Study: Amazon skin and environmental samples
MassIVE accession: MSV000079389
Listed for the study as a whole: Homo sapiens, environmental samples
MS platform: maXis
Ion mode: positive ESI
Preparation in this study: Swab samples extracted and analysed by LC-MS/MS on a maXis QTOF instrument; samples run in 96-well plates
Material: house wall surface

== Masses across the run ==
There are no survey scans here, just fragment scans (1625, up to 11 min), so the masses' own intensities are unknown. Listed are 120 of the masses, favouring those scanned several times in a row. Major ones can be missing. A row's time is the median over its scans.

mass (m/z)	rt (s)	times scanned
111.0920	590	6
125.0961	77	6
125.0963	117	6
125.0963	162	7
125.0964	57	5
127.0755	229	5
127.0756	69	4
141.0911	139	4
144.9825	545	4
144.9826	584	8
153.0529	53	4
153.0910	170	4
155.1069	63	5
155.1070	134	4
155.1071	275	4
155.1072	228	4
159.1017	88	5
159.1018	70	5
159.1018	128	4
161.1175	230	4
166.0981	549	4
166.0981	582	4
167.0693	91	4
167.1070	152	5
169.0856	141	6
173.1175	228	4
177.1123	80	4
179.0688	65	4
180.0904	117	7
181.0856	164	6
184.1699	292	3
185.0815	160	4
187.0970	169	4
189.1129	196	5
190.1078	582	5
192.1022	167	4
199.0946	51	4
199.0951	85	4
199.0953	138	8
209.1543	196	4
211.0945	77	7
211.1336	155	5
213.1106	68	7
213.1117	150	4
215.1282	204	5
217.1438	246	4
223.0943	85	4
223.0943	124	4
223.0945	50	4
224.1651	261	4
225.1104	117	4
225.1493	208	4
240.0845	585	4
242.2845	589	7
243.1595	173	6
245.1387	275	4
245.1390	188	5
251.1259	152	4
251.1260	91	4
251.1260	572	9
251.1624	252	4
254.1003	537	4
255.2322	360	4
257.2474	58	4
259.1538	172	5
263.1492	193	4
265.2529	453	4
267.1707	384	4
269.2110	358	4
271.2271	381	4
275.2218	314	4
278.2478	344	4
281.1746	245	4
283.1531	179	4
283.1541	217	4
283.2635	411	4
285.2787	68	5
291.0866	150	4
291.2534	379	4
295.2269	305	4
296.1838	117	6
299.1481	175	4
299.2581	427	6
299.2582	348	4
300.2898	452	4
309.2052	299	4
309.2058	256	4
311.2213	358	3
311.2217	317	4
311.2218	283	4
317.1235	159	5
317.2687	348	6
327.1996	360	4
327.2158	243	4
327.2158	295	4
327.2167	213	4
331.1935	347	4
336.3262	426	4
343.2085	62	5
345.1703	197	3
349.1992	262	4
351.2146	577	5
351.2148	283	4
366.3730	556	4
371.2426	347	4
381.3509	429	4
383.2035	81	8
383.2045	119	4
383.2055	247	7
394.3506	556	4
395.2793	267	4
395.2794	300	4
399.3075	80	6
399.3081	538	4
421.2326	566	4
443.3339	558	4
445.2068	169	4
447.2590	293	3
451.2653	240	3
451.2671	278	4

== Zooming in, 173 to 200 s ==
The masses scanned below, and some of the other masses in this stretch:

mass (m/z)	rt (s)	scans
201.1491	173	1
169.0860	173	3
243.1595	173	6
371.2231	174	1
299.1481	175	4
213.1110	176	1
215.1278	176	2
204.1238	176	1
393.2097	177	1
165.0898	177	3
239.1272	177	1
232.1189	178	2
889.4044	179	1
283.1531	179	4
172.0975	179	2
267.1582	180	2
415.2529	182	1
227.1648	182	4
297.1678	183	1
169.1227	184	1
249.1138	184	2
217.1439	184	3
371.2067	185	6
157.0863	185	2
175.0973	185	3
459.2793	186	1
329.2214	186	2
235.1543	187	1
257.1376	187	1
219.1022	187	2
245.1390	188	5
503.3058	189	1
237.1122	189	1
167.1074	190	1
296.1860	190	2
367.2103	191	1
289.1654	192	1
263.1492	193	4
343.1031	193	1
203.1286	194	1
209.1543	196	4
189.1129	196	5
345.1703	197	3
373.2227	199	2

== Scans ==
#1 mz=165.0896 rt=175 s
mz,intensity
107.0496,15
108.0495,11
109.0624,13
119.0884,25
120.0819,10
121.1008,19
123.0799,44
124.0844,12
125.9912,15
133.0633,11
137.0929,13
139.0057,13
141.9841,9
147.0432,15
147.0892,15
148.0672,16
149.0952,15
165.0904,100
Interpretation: Mass differences fit CH4O to 133.0633, C2H2O to 123.0799, CO2 to 121.1008. By mass alone: 121.1008 C9H13+, 107.0496 C7H7O+.

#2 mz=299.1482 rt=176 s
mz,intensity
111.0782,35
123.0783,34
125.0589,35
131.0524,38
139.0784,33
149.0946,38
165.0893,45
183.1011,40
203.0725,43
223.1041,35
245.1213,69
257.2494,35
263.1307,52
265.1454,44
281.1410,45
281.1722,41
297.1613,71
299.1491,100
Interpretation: Tentative composition C15H23O6+. A better scan would help confirm this. Some main peaks are unassigned, so the spectrum may be mixed.

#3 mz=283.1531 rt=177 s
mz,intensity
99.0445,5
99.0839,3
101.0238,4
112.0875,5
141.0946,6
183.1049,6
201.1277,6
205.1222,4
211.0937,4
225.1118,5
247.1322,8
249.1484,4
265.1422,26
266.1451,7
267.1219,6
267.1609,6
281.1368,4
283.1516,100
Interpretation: Mass differences fit H2O to 265.1422, 2 H2O to 247.1322. Ranked ion formulas (unconfirmed): C15H23O5+, score 0.79. Top candidate: [M+H]+ of C15H22O5. If C15H23O5+: assigned product ions: 267.1219 C14H19O5+, 265.1422 C15H21O4+, 247.1322 C15H19O3+, 225.1118 C12H17O4+, 205.1222 C13H17O2+, 201.1277 C14H17O+, 101.0238 C4H5O3+, 99.0445 C5H7O2+.

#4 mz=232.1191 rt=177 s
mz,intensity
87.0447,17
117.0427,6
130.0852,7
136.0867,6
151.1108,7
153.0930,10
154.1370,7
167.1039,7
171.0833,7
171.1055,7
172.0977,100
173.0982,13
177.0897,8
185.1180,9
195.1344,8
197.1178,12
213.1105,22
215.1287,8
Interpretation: Tentative composition C10H18NO5+.
Chance of each structure for C10H17NO5 [M+H]+: 2-[acetyl(2-acetyloxyethyl)amino]ethyl acetate, CC(=O)OCCN(CCOC(C)=O)C(C)=O 0.13; none of these 0.87
Peaks: 172.0977 C8H14NO3+ (loss of C2H4O2); 87.0447 C4H7O2+

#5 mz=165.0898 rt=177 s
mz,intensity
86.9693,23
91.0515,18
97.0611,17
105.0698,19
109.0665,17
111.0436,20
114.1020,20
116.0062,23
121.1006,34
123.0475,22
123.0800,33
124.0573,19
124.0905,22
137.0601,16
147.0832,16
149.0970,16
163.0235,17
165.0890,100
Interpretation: Mass differences fit C2H2O to 123.0800, CO2 to 121.1006. By mass alone: 121.1006 C9H13+, 114.1020 C5H12N3+, 105.0698 C8H9+.

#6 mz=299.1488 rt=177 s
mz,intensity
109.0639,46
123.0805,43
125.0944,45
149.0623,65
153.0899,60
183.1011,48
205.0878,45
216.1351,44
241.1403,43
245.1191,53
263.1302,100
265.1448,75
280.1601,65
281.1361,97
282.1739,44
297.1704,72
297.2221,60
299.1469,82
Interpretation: Tentative composition C15H23O6+. A better scan would help confirm this.

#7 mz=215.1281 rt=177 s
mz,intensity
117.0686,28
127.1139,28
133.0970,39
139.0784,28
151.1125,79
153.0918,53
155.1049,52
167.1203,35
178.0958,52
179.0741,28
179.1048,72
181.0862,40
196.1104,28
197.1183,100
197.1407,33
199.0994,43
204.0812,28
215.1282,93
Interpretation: Tentative composition C11H19O4+. Some main peaks are unassigned, so the spectrum may be mixed.

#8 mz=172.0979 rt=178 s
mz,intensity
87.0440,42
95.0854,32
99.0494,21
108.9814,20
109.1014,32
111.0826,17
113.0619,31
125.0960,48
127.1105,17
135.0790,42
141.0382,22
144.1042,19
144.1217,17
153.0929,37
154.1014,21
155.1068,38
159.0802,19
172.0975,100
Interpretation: Ion formula C8H14NO3+; adduct and structure open. A better scan would help confirm this. Some main peaks are unassigned, so the spectrum may be mixed.

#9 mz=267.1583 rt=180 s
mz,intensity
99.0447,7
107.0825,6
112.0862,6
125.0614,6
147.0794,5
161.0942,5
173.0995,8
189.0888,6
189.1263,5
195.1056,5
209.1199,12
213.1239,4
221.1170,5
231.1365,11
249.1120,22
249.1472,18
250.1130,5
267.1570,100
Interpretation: Mass differences fit H2O to 249.1472, 2 H2O to 231.1365, C2H6O to 221.1170. By mass alone: 112.0862 C5H10N3+, 99.0447 C5H7O2+.

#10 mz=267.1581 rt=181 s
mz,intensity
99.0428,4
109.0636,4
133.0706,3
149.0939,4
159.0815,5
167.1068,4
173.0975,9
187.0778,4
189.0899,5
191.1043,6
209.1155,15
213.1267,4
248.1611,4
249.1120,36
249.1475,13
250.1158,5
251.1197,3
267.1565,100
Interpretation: Mass differences fit H2O to 249.1475, 3 H2O to 213.1267.

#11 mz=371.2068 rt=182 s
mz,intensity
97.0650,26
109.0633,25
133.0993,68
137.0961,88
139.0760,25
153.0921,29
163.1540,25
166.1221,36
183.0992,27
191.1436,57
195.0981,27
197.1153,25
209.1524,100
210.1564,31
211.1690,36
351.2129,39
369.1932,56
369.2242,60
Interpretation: Tentative composition C19H31O7+.

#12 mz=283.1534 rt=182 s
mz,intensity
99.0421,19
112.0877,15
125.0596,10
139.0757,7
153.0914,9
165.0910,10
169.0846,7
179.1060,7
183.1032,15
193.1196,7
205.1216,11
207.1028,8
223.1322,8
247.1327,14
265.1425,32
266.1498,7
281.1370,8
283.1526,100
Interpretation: Ion C15H23O5+, likely [M+H]+ of C15H22O5; structure open.
Chance of each structure for C15H22O5 [M+H]+: artemisinin, CC1CCC2C(C)C(=O)OC3OC4(C)CCC1C32OO4 0.45; CC1CCC2C(C=O)COC3OC4(C)CCC1C32OO4 0.11; CC1COC2OC3(C)CCC4C(C)C(=O)CC1C24OO3 0.06; CC1CCC2C(C)C(=O)OC3OC(C)C4CC1C32OO4 0.04; none of these 0.34
Peaks: 283.1526 precursor; 266.1498 C15H22O4+•; 265.1425 C15H21O4+ (loss of H2O); 247.1327 C15H19O3+ (loss of 2 H2O); 223.1322 C13H19O3+ (loss of C2H4O2); 207.1028 C12H15O3+ (loss of C3H8O2); 205.1216 C13H17O2+ (loss of C2H6O3); 179.1060 C11H15O2+; 165.0910 C10H13O2+; 153.0914 C9H13O2+; 139.0757 C8H11O2+; 125.0596 C7H9O2+

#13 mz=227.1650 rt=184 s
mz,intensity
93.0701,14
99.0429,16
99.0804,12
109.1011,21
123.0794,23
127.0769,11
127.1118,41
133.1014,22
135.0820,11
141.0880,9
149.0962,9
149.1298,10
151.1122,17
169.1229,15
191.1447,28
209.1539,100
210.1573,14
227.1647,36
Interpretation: Ion C13H23O3+, likely [M+H]+ of C13H22O3; structure open.
Chance of each structure for C13H22O3 [M+H]+: 6,6-dimethyl-2,5,10-undecanetrione, CC(=O)CCCC(C)(C)C(=O)CCC(C)=O 0.19; none of these 0.81
Peaks: 227.1647 precursor; 209.1539 C13H21O2+ (loss of H2O); 169.1229 C10H17O2+ (loss of C3H6O); 151.1122 C10H15O+ (loss of C3H8O2); 149.0962 C10H13O+; 133.1014 C10H13+; 127.1118 C8H15O+; 109.1011 C8H13+; 99.0804 C6H11O+; 93.0701 C7H9+

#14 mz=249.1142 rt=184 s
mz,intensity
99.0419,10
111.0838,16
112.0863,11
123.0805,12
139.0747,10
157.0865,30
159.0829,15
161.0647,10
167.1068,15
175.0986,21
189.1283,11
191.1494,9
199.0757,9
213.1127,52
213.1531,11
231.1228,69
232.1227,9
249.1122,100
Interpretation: Ion formula C14H17O4+; adduct and structure open. A better scan would help confirm this.

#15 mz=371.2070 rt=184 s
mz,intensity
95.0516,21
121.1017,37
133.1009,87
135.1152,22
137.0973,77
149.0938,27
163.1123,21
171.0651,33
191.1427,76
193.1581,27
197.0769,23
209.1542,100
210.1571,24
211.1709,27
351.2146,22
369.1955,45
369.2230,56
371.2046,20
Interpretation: Ion formula C19H31O7+; adduct and structure open.

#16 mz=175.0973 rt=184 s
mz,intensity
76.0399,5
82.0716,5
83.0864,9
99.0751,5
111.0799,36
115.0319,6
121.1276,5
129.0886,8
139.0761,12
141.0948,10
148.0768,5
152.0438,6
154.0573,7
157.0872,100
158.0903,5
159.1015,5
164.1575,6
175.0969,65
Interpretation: Ion C8H15O4+, likely [M+H]+ of C8H14O4; structure open.

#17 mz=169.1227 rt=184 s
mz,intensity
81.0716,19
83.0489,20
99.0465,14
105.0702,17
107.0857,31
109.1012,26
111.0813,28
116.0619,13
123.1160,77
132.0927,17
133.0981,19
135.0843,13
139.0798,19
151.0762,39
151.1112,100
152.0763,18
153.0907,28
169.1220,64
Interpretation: Ion formula C10H17O2+; adduct and structure open.
Chance of each structure for C10H16O2 [M+H]+: jasmolactone, CC=CCCC1CCCC(=O)O1 0.18; 3,6-dimethyl-octahydro-1-benzofuran-2-one, CC1CCC2C(C1)OC(=O)C2C 0.10; UNII-X12NB2ST6R, CCC=CCCC1CCC(=O)O1 0.05; none of these 0.67
Peaks: 169.1220 precursor; 153.0907 C9H13O2+ (loss of CH4); 151.1112 C10H15O+ (loss of H2O); 132.0927 C10H12+•; 123.1160 C9H15+ (loss of CH2O2); 111.0813 C7H11O+ (loss of C3H6O); 109.1012 C8H13+ (loss of C2H4O2); 107.0857 C8H11+ (loss of C2H6O2); 105.0702 C8H9+; 83.0489 C5H7O+ (loss of C5H10O)

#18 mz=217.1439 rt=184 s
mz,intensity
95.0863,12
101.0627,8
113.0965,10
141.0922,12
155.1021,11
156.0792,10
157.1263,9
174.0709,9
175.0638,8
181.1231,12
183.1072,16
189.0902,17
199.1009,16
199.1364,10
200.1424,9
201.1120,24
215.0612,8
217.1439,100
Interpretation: Tentative composition C11H21O4+.

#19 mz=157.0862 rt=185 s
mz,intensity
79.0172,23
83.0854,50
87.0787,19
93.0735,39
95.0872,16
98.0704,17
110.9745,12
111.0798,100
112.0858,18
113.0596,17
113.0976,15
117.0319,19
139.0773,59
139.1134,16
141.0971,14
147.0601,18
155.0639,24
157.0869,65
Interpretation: Comes out with scan 16, and the two masses fit one molecule, C8H14O4, as [M+H]+ there and [M+H-H2O]+ here. So this ion is probably C8H13O3+.

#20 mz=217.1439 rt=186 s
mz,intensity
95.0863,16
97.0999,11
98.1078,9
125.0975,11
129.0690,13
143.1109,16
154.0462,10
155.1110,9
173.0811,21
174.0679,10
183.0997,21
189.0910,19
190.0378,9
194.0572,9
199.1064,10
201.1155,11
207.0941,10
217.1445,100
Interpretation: Tentative composition C11H21O4+.

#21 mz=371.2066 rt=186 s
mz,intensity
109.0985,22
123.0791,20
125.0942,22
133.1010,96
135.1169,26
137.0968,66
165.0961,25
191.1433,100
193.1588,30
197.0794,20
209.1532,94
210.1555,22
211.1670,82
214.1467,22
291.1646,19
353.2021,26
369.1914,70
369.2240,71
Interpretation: Ion formula C19H31O7+; adduct and structure open.

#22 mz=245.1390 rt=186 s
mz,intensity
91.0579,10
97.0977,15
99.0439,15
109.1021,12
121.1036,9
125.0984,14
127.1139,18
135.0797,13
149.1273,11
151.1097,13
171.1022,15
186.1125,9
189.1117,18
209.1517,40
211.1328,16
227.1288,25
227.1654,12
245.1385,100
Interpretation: Tentative composition C12H21O5+. A better scan would help confirm this.

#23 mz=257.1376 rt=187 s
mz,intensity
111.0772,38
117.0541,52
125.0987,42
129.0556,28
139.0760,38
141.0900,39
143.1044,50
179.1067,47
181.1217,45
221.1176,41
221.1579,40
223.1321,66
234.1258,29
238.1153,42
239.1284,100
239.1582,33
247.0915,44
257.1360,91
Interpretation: Ranked ion formulas (unconfirmed): C13H21O5+, score 0.80. Top candidate: [M+H]+ of C13H20O5. If C13H21O5+: fragments: 239.1284 C13H19O4+, 221.1176 C13H17O3+, 181.1217 C11H17O2+, 179.1067 C11H15O2+, 141.0900 C8H13O2+, 139.0760 C8H11O2+, 129.0556 C6H9O3+, 117.0541 C5H9O3+.

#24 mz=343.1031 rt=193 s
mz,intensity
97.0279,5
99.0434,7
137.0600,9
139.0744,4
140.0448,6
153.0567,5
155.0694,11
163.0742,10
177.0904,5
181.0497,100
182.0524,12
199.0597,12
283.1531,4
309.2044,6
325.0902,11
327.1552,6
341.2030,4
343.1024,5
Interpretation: Ion formula C15H19O9+; adduct and structure open.
Peaks: 343.1024 precursor; 325.0902 C15H17O8+ (loss of H2O); 199.0597 C9H11O5+; 181.0497 C9H9O4+; 177.0904 C11H13O2+; 155.0694 C8H11O3+; 137.0600 C8H9O2+; 99.0434 C5H7O2+; 97.0279 C5H5O2+

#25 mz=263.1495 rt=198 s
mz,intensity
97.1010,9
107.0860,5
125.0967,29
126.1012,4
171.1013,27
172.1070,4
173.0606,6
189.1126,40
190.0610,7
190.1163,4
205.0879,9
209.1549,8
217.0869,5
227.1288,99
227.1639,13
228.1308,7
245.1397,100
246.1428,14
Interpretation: Ion C12H23O6+, likely [M+H]+ of C12H22O6; structure open. Likely class: Hydroxy acids and derivatives.
Peaks: 245.1397 C12H21O5+ (loss of H2O); 227.1288 C12H19O4+ (loss of 2 H2O); 189.1126 C9H17O4+ (loss of C3H6O2); 171.1013 C9H15O3+ (loss of C3H8O3); 125.0967 C8H13O+; 107.0860 C8H11+; 97.1010 C7H13+

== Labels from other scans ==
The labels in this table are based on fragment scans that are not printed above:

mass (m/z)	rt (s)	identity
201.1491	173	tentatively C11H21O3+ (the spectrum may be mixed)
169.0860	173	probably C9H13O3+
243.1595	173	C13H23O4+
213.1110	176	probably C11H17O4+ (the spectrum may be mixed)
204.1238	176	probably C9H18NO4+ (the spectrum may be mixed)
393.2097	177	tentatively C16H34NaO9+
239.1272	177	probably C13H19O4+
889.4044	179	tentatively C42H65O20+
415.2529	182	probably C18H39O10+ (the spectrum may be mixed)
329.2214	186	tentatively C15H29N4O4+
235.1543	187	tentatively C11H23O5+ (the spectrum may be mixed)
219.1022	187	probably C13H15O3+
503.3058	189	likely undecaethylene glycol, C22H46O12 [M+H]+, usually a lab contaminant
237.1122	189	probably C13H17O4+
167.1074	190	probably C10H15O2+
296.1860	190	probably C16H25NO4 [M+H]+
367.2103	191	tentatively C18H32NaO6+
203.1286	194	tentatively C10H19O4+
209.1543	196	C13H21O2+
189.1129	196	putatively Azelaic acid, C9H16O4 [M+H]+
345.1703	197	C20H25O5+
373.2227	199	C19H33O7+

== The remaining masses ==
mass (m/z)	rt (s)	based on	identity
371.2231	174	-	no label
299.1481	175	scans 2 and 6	tentatively C15H23O6+ (the spectrum may be mixed)
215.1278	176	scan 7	tentatively C11H19O4+ (the spectrum may be mixed)
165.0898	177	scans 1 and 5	no label
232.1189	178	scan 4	tentatively C10H18NO5+
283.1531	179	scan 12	probably C15H22O5 [M+H]+
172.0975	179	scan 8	probably C8H14NO3+ (the spectrum may be mixed)
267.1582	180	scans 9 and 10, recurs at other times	no label (perhaps background, or a peak's tail)
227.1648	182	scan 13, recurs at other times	probably C13H22O3 [M+H]+ (perhaps background, or a peak's tail)
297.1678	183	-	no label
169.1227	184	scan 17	C10H17O2+
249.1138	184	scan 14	probably C14H17O4+
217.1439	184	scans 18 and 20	tentatively C11H21O4+
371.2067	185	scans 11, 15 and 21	tentatively C19H31O7+
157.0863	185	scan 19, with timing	probably [M+H-H2O]+ of the molecule that gives 175.0973 (C8H14O4)
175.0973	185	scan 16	probably C8H14O4 [M+H]+
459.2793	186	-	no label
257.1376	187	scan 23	no label
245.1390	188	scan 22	tentatively C12H21O5+
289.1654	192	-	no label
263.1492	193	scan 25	probably C12H22O6 [M+H]+
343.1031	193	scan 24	C15H19O9+

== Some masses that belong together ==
- At 185 s, 2 masses probably come from one molecule, C8H14O4: 175.0973 [M+H]+ and 157.0863 [M+H-H2O]+.